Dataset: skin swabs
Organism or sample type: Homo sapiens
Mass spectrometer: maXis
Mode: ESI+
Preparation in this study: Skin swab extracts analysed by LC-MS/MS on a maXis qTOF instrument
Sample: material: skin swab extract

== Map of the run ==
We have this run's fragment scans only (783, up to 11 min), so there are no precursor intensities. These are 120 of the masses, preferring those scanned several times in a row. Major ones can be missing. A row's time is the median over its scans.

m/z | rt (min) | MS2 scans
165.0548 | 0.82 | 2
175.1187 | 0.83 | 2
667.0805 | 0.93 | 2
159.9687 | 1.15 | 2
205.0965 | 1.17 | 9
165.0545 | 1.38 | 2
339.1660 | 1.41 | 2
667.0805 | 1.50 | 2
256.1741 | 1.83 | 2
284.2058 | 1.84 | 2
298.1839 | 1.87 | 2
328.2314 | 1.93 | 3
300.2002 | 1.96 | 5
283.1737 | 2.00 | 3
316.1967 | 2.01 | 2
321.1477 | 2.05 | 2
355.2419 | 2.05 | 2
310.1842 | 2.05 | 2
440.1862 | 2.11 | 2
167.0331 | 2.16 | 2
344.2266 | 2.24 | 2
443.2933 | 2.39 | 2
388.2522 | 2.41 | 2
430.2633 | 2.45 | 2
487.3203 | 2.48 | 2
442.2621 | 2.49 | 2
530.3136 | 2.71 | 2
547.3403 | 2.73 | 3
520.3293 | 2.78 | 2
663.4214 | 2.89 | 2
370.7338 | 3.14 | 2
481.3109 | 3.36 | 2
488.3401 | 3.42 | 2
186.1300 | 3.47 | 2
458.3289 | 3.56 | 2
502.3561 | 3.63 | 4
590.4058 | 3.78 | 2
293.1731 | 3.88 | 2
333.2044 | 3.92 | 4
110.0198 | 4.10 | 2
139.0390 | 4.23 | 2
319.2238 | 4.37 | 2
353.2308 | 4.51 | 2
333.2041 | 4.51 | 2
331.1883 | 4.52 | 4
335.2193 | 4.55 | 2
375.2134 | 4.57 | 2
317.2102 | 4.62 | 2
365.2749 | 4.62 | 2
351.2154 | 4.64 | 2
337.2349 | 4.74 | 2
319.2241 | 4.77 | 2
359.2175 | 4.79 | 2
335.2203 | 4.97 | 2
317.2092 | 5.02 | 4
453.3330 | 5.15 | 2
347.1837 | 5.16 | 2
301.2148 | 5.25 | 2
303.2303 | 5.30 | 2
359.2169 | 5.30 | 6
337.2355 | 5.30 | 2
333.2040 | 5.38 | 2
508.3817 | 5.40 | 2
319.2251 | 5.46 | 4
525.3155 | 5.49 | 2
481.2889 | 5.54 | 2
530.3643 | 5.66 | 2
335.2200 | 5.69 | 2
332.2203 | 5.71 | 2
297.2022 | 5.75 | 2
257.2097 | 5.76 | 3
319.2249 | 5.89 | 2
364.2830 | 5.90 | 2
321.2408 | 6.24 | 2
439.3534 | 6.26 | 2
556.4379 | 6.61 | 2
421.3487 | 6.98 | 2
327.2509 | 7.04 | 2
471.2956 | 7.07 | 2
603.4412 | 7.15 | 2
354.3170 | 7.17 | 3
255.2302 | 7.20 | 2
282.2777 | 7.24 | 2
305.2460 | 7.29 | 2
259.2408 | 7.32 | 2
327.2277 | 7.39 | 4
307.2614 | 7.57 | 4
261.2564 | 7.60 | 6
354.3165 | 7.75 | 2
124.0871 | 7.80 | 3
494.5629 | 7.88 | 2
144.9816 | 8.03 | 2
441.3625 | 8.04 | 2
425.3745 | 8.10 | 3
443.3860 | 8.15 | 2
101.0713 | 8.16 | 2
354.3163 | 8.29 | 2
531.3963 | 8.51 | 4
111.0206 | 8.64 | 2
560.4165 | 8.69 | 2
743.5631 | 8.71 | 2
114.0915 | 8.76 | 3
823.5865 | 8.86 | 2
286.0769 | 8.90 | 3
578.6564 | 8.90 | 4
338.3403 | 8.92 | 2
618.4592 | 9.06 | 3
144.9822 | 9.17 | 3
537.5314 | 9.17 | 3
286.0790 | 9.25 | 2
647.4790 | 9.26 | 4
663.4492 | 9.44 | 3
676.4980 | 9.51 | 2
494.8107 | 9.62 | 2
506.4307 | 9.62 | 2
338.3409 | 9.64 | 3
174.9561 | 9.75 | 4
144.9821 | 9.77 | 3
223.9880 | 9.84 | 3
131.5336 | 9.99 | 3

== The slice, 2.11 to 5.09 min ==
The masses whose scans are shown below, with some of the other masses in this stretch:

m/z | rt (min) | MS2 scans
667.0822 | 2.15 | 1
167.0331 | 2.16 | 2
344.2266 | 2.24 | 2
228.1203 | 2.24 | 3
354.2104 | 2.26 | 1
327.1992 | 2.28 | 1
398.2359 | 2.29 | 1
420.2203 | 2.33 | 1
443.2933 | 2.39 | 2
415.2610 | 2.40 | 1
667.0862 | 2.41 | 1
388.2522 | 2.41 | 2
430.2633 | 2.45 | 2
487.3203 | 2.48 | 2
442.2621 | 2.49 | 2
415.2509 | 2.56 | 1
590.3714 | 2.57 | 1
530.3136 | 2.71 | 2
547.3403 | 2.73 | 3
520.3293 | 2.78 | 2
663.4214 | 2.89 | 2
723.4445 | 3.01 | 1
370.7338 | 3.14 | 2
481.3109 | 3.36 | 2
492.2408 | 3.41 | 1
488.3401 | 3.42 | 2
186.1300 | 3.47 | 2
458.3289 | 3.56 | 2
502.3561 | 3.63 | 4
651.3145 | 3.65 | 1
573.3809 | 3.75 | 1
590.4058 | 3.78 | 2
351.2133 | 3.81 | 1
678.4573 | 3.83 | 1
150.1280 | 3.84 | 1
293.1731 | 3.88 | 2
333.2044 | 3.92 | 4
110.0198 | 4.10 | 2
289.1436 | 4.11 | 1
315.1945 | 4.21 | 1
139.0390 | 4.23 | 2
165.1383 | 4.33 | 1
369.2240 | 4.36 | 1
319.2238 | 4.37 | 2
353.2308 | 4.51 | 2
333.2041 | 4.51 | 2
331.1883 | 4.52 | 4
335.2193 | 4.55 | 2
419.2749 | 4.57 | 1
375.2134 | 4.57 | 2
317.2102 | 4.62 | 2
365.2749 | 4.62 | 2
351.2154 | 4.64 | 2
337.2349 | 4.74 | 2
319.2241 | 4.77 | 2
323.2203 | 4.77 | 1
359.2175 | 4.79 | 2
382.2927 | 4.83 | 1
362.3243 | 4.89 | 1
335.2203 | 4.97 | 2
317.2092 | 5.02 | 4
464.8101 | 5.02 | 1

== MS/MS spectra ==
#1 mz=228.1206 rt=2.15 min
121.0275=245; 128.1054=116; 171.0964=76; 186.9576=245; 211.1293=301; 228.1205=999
The ion is C9H19NNaO4+. Another ion of the same compound would help confirm this.

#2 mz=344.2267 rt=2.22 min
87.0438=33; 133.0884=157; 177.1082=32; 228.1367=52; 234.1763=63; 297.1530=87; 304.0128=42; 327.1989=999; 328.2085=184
Best structure, with high confidence: heptaethylene glycol, OCCOCCOCCOCCOCCOCCOCCO (C14H30O8, [M+NH4]+). Confidence 0.93. Likely class: Organooxygen compounds.
Fragment ions:
- m/z 327.1989 C14H31O8+ loss of NH3
Structure candidates for C14H30O8 [M+NH4]+, most likely first:
- heptaethylene glycol, OCCOCCOCCOCCOCCOCCOCCO 93%
- none of these 7%

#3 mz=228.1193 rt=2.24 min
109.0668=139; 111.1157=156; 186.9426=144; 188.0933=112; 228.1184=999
Best ion formula, uncertain: C9H19NNaO4+. Another ion of the same compound would help confirm this.

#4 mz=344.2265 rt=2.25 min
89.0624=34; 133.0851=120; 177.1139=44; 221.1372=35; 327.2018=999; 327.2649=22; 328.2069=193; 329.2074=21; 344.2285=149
[M+NH4]+ of C14H30O8; best candidate, uncertain: heptaethylene glycol, OCCOCCOCCOCCOCCOCCOCCO. Another ion of the same compound would help confirm this. Confidence 0.52.
Fragment ions:
- m/z 344.2285 C14H34NO8+ precursor
- m/z 327.2018 C14H31O8+ loss of NH3
- m/z 133.0851 C6H13O3+

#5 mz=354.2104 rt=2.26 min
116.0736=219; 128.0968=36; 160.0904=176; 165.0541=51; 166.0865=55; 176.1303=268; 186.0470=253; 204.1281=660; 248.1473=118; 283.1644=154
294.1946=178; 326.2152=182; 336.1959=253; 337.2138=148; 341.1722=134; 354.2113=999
The ion is C15H32NO8+. This scan alone may not settle the call.

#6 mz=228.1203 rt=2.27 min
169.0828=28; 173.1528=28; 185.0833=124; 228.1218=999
The ion is C9H19NNaO4+. Another ion of the same compound would help confirm this.

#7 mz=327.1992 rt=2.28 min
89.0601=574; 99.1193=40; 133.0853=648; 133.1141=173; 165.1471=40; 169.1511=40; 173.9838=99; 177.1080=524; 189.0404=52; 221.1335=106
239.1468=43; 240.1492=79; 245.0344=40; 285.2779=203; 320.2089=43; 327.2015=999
Comes out with scan 2, and together they fit one molecule, C14H30O8, as [M+NH4]+ there and [M+H]+ here. Likely heptaethylene glycol, OCCOCCOCCOCCOCCOCCOCCO (C14H30O8, [M+H]+). This scan alone may not settle the call. Confidence 0.78.
Fragment ions:
- m/z 327.2015 C14H31O8+ precursor
- m/z 239.1468 C10H23O6+ loss of C4H8O2
- m/z 133.0853 C6H13O3+ loss of C8H18O5
- m/z 89.0601 C4H9O2+
Structure candidates for C14H30O8 [M+H]+, most likely first:
- heptaethylene glycol, OCCOCCOCCOCCOCCOCCOCCO 78%
- none of these 22%

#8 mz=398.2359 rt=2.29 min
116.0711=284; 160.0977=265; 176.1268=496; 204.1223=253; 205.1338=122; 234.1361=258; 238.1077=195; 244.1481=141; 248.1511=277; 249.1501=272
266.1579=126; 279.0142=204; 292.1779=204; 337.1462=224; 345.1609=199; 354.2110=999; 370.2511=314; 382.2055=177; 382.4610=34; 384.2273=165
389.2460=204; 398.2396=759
Best ion formula, uncertain: C17H36NO9+. This scan alone may not settle the call. Confidence 0.65.
Fragment ions:
- m/z 398.2396 C17H36NO9+ precursor
- m/z 382.2055 C16H32NO9+ loss of CH4
- m/z 354.2110 C15H32NO8+ loss of C2H4O
- m/z 292.1779 C13H26NO6+ loss of C4H10O3
- m/z 266.1579 C11H24NO6+ loss of C6H12O3
- m/z 249.1501 C15H21O3+
- m/z 248.1511 C11H22NO5+ loss of C6H14O4
- m/z 204.1223 C9H18NO4+ loss of C8H18O5
- m/z 176.1268 C8H18NO3+
- m/z 160.0977 C7H14NO3+
- m/z 116.0711 C5H10NO2+

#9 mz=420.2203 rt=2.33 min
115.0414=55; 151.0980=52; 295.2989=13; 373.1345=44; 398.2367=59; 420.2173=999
Best ion formula, uncertain: C17H35NNaO9+. Another ion of the same compound would help confirm this.

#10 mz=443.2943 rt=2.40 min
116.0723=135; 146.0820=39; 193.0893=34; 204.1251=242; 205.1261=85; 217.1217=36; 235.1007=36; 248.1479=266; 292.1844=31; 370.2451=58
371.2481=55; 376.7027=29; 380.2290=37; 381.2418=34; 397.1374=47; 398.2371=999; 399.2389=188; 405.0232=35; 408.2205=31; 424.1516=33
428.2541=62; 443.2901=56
Neutral losses: C2H7N to 398.2371. Low-mass fragments fit 116.0723 C5H10NO2+.

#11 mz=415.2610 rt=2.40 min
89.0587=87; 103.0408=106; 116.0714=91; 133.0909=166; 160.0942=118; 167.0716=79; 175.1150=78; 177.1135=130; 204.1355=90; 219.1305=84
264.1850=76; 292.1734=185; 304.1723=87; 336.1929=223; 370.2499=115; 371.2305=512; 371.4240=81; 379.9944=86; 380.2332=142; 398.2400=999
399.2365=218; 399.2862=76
Best ion formula, uncertain: C17H39N2O9+. Another ion of the same compound would help confirm this. Confidence 0.74.
Fragment ions:
- m/z 399.2365 C16H35N2O9+ loss of CH4
- m/z 398.2400 C17H36NO9+ loss of NH3
- m/z 371.2305 C16H35O9+ loss of CH4N2
- m/z 304.1723 C14H26NO6+
- m/z 177.1135 C8H17O4+
- m/z 167.0716 C9H11O3+
- m/z 116.0714 C5H10NO2+
- m/z 89.0587 C4H9O2+

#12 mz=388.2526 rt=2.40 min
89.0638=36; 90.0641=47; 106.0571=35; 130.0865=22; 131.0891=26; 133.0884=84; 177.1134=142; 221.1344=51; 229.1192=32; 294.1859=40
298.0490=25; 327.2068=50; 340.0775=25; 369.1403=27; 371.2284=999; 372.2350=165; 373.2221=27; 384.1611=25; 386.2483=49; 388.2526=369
Likely Octaethylene glycol, OCCOCCOCCOCCOCCOCCOCCOCCO (C16H34O9, [M+NH4]+). This scan alone may not settle the call. Confidence 0.84.
Fragment ions:
- m/z 371.2284 C16H35O9+ loss of NH3
- m/z 177.1134 C8H17O4+
Structure candidates for C16H34O9 [M+NH4]+, most likely first:
- Octaethylene glycol, OCCOCCOCCOCCOCCOCCOCCOCCO 84%
- none of these 16%

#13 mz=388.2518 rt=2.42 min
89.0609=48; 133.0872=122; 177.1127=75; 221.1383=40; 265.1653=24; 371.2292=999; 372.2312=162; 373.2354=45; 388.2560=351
Likely Octaethylene glycol, OCCOCCOCCOCCOCCOCCOCCOCCO (C16H34O9, [M+NH4]+). Confidence 0.89.
Fragment ions:
- m/z 388.2560 C16H38NO9+ precursor
- m/z 371.2292 C16H35O9+ loss of NH3
- m/z 177.1127 C8H17O4+
- m/z 133.0872 C6H13O3+
- m/z 89.0609 C4H9O2+
Structure candidates for C16H34O9 [M+NH4]+, most likely first:
- Octaethylene glycol, OCCOCCOCCOCCOCCOCCOCCOCCO 89%
- none of these 11%

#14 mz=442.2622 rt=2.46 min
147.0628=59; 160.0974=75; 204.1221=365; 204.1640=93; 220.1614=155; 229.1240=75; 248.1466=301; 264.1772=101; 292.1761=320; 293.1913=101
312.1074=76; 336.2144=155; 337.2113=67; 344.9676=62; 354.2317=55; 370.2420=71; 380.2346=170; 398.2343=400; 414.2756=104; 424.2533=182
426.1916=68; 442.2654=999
Ion C19H40NO10+, likely [M+H]+ of C19H39NO10; structure open. This scan alone may not settle the call. Confidence 0.75.
Fragment ions:
- m/z 442.2654 C19H40NO10+ precursor
- m/z 424.2533 C19H38NO9+ loss of H2O
- m/z 398.2343 C17H36NO9+ loss of C2H4O
- m/z 370.2420 C16H36NO8+ loss of C3H4O2
- m/z 292.1761 C13H26NO6+ loss of C6H14O4
- m/z 264.1772 C12H26NO5+ loss of C7H14O5
- m/z 248.1466 C11H22NO5+ loss of C8H18O5
- m/z 229.1240 C15H17O2+
- m/z 204.1221 C9H18NO4+
- m/z 160.0974 C7H14NO3+
Structure candidates for C19H39NO10 [M+H]+, most likely first:
- O=CN(CCOCCOCCOCCO)CCOCCOCCOCCOCCO (in silico) 13%
- none of these 87%

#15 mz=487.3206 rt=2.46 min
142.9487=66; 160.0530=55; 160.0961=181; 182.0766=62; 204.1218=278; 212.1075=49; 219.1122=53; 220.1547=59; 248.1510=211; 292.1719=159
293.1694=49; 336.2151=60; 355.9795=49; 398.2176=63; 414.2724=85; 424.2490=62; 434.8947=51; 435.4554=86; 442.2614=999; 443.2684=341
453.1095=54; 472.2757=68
Neutral losses: C2H7N to 442.2614. Tentative formulas, best first: C25H47N2O5S+, score 0.09.

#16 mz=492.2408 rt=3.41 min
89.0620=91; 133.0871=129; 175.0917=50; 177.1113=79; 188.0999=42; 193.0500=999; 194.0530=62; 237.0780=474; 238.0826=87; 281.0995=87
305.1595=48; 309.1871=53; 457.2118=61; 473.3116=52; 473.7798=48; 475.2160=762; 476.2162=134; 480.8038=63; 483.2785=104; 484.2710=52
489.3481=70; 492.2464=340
The ion is C22H38NO11+. Confidence 0.95.
Fragment ions:
- m/z 492.2464 C22H38NO11+ precursor
- m/z 476.2162 C21H34NO11+ loss of CH4
- m/z 475.2160 C22H35O11+ loss of NH3
- m/z 305.1595 C14H25O7+ loss of C8H13NO4
- m/z 193.0500 C10H9O4+
- m/z 177.1113 C8H17O4+
- m/z 133.0871 C6H13O3+

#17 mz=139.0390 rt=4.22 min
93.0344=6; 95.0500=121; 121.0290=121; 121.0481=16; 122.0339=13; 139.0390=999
The ion is C7H7O3+. Confidence 0.98.
Fragment ions:
- m/z 139.0390 C7H7O3+ precursor
- m/z 121.0290 C7H5O2+ loss of H2O
- m/z 95.0500 C6H7O+ loss of CO2
- m/z 93.0344 C6H5O+ loss of CH2O2

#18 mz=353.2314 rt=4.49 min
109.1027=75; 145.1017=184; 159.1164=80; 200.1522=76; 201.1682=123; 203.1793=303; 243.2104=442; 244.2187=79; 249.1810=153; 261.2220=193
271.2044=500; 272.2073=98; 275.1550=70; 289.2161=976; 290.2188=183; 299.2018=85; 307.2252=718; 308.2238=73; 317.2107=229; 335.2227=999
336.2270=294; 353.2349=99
The ion is C20H33O5+. Confidence 1.00.
Fragment ions:
- m/z 353.2349 C20H33O5+ precursor
- m/z 335.2227 C20H31O4+ loss of H2O
- m/z 317.2107 C20H29O3+ loss of 2 H2O
- m/z 307.2252 C19H31O3+ loss of CH2O2
- m/z 299.2018 C20H27O2+ loss of 3 H2O
- m/z 289.2161 C19H29O2+ loss of CH2O2 + H2O
- m/z 271.2044 C19H27O+
- m/z 261.2220 C18H29O+ loss of C2H4O4
- m/z 243.2104 C18H27+ loss of C2H6O5
- m/z 203.1793 C15H23+ loss of C5H10O5
- m/z 159.1164 C12H15+ loss of C8H18O5
- m/z 145.1017 C11H13+
- m/z 109.1027 C8H13+

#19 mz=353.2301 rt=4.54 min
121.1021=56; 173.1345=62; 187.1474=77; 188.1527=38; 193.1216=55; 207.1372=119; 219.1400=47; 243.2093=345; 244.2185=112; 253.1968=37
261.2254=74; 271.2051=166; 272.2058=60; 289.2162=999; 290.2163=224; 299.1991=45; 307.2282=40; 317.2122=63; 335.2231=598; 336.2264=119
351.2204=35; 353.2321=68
The ion is C20H33O5+. Confidence 1.00.
Fragment ions:
- m/z 353.2321 C20H33O5+ precursor
- m/z 335.2231 C20H31O4+ loss of H2O
- m/z 317.2122 C20H29O3+ loss of 2 H2O
- m/z 307.2282 C19H31O3+ loss of CH2O2
- m/z 299.1991 C20H27O2+ loss of 3 H2O
- m/z 289.2162 C19H29O2+ loss of CH2O2 + H2O
- m/z 271.2051 C19H27O+
- m/z 243.2093 C18H27+ loss of C2H6O5
- m/z 219.1400 C14H19O2+ loss of C6H14O3
- m/z 207.1372 C13H19O2+ loss of C7H14O3
- m/z 193.1216 C12H17O2+ loss of C8H16O3
- m/z 187.1474 C14H19+ loss of C6H14O5
- m/z 121.1021 C9H13+

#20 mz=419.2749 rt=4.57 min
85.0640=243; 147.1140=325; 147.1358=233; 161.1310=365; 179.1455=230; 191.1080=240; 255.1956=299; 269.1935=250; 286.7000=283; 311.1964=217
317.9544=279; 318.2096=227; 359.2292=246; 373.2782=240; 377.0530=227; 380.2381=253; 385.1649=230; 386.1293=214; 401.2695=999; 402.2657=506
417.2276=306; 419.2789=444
Best ion formula, uncertain: C25H39O5+. This scan alone may not settle the call. Some main peaks are unassigned, so the spectrum may be mixed.

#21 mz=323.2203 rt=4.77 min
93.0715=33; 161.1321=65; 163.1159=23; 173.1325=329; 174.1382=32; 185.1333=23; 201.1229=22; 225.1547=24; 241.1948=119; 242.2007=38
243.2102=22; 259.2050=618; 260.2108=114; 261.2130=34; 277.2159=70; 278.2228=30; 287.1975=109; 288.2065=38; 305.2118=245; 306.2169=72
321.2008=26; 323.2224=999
Best ion formula, uncertain: C19H31O4+. Confidence 0.79.
Fragment ions:
- m/z 323.2224 C19H31O4+ precursor
- m/z 305.2118 C19H29O3+ loss of H2O
- m/z 287.1975 C19H27O2+ loss of 2 H2O
- m/z 277.2159 C18H29O2+ loss of CH2O2
- m/z 259.2050 C18H27O+ loss of CH2O2 + H2O
- m/z 241.1948 C18H25+
- m/z 173.1325 C13H17+ loss of C6H14O4
- m/z 161.1321 C12H17+ loss of C7H14O4
- m/z 93.0715 C7H9+

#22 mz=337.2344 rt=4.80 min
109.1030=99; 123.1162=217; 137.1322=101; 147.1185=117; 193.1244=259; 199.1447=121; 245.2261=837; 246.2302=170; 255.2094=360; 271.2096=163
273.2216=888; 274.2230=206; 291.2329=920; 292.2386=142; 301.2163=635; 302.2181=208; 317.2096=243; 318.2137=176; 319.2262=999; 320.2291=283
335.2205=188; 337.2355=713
Ion C20H33O4+, likely [M+H]+ of C20H32O4; structure open. Confidence 0.98.
Fragment ions:
- m/z 337.2355 C20H33O4+ precursor
- m/z 319.2262 C20H31O3+ loss of H2O
- m/z 301.2163 C20H29O2+ loss of 2 H2O
- m/z 291.2329 C19H31O2+ loss of CH2O2
- m/z 273.2216 C19H29O+ loss of CH2O2 + H2O
- m/z 255.2094 C19H27+
- m/z 245.2261 C18H29+ loss of C2H4O4
- m/z 147.1185 C11H15+ loss of C9H18O4
- m/z 137.1322 C10H17+
- m/z 123.1162 C9H15+

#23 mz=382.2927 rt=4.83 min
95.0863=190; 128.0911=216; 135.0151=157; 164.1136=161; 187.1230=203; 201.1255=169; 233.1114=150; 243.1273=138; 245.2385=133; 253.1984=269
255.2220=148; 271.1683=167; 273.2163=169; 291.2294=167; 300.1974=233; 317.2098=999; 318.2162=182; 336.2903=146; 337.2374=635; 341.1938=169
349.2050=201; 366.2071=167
Neutral losses: C2H7N to 337.2374, CH2O2 to 336.2903, C3H9NO2 to 291.2294. Low-mass fragments fit 95.0863 C7H11+.

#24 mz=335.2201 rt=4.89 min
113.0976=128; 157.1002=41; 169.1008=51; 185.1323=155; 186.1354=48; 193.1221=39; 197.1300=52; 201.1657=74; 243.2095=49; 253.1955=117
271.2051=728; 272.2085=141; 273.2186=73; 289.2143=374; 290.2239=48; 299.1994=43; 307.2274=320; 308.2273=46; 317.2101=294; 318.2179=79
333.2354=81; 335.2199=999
Best ion formula, uncertain: C20H31O4+. Confidence 0.80.
Fragment ions:
- m/z 335.2199 C20H31O4+ precursor
- m/z 317.2101 C20H29O3+ loss of H2O
- m/z 307.2274 C19H31O3+ loss of CO
- m/z 299.1994 C20H27O2+ loss of 2 H2O
- m/z 289.2143 C19H29O2+ loss of CH2O2
- m/z 273.2186 C19H29O+ loss of CH2O3
- m/z 271.2051 C19H27O+ loss of CH2O2 + H2O
- m/z 253.1955 C19H25+
- m/z 243.2095 C18H27+ loss of C2H4O4
- m/z 201.1657 C15H21+ loss of C5H10O4
- m/z 193.1221 C12H17O2+ loss of C8H14O2
- m/z 185.1323 C14H17+ loss of C6H14O4
- m/z 169.1008 C13H13+
- m/z 157.1002 C12H13+ loss of C8H18O4
- m/z 113.0976 C7H13O+

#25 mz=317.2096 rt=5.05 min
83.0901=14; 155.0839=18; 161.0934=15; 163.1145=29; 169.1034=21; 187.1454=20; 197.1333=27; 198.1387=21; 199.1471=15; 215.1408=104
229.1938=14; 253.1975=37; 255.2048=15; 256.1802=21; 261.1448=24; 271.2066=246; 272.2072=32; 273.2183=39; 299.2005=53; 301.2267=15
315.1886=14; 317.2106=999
The ion is C20H29O3+. Confidence 1.00.
Fragment ions:
- m/z 317.2106 C20H29O3+ precursor
- m/z 299.2005 C20H27O2+ loss of H2O
- m/z 273.2183 C19H29O+ loss of CO2
- m/z 271.2066 C19H27O+ loss of CH2O2
- m/z 253.1975 C19H25+ loss of CH2O2 + H2O
- m/z 229.1938 C17H25+ loss of C3H4O3
- m/z 215.1408 C15H19O+ loss of C5H10O2
- m/z 199.1471 C15H19+ loss of C5H10O3
- m/z 197.1333 C15H17+ loss of C5H12O3
- m/z 155.0839 C12H11+ loss of C8H18O3

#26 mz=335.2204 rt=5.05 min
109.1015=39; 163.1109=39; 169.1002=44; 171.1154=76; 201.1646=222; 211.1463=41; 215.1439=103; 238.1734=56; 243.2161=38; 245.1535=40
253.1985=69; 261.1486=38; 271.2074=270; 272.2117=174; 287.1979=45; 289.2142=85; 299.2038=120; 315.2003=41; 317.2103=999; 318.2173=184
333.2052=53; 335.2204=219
Ion C20H31O4+, likely [M+H]+ of C20H30O4; structure open. Confidence 0.92.
Fragment ions:
- m/z 335.2204 C20H31O4+ precursor
- m/z 317.2103 C20H29O3+ loss of H2O
- m/z 289.2142 C19H29O2+ loss of CH2O2
- m/z 287.1979 C19H27O2+ loss of CH4O2
- m/z 271.2074 C19H27O+ loss of CH2O2 + H2O
- m/z 215.1439 C15H19O+ loss of C5H12O3
- m/z 201.1646 C15H21+ loss of C5H10O4
- m/z 171.1154 C13H15+ loss of C7H16O4
- m/z 169.1002 C13H13+
Structure candidates for C20H30O4 [M+H]+, most likely first:
- CC(C)C1(O)C=C2C(=O)CC3C(C)(C(=O)O)CCCC3(C)C2CC1 7%
- CC(C)C1=C(O)C2=CCC3C(C)(C(=O)O)CCCC3(C)C2CC1O 6%
- none of these 87%

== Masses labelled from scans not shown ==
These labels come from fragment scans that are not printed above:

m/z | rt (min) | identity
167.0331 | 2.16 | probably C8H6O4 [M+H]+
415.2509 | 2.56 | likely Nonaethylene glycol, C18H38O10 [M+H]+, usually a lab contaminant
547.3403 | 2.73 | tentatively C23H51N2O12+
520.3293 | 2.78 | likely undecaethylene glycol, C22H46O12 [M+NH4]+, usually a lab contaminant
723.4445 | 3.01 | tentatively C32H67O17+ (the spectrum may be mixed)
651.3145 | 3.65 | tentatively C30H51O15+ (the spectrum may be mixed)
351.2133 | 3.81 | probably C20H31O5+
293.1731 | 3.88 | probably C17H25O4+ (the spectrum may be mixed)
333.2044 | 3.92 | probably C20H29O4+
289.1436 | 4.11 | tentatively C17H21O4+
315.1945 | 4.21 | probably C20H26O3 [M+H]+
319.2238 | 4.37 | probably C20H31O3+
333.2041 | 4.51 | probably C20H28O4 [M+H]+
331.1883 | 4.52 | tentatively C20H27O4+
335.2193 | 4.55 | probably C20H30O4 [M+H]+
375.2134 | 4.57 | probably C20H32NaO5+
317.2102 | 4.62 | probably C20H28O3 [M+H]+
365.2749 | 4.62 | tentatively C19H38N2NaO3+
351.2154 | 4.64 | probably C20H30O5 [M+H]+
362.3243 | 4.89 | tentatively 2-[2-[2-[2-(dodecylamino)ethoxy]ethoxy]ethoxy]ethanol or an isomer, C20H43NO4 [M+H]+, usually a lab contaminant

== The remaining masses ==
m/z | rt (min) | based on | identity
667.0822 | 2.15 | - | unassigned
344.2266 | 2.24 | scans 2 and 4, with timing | probably [M+NH4]+ of the molecule that gives 327.1992 (likely heptaethylene glycol), usually a lab contaminant
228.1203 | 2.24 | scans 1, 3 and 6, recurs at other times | probably C9H19NNaO4+ (perhaps background, or a peak's tail)
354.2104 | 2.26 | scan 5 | probably C15H32NO8+
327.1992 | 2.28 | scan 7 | likely heptaethylene glycol, C14H30O8 [M+H]+, usually a lab contaminant
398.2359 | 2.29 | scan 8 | tentatively C17H36NO9+
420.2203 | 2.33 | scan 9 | tentatively C17H35NNaO9+
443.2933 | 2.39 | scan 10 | unassigned
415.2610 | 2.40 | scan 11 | tentatively C17H39N2O9+
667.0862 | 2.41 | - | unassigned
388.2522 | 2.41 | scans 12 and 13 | likely Octaethylene glycol, C16H34O9 [M+NH4]+, usually a lab contaminant
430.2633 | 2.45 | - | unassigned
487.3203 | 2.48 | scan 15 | unassigned
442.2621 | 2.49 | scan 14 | probably C19H39NO10 [M+H]+
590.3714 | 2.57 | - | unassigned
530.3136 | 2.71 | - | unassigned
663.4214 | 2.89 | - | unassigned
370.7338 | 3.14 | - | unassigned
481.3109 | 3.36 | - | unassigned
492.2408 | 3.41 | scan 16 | C22H38NO11+
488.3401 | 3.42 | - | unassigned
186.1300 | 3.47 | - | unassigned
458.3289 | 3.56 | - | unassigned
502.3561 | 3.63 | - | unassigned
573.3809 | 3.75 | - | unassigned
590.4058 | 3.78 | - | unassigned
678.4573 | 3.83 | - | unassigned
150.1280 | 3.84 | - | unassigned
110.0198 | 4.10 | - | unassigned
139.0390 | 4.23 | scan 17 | C7H7O3+
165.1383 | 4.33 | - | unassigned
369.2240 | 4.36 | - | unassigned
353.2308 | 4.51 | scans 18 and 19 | C20H33O5+
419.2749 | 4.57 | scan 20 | tentatively C25H39O5+ (the spectrum may be mixed)
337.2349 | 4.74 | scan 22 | probably C20H32O4 [M+H]+
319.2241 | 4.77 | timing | probably [M+H-H2O]+ of the molecule that gives 337.2349 (C20H32O4)
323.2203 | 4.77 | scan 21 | tentatively C19H31O4+
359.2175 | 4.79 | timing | probably [M+Na]+ of the molecule that gives 337.2349 (C20H32O4)
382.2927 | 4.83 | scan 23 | unassigned
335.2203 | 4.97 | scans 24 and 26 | probably C20H30O4 [M+H]+
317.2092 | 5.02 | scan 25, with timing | probably [M+H-H2O]+ of the molecule that gives 335.2203 (C20H30O4)
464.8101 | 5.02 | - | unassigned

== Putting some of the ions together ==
- At 2.28 min, 2 masses probably come from one molecule, likely heptaethylene glycol (C14H30O8), usually a lab contaminant: 327.1992 [M+H]+ and 344.2266 [M+NH4]+.
- At 4.74 min, 3 masses probably come from one molecule, C20H32O4: 337.2349 [M+H]+, 359.2175 [M+Na]+ and 319.2241 [M+H-H2O]+.
- At 4.97 min, 2 masses probably come from one molecule, C20H30O4: 335.2203 [M+H]+ and 317.2092 [M+H-H2O]+.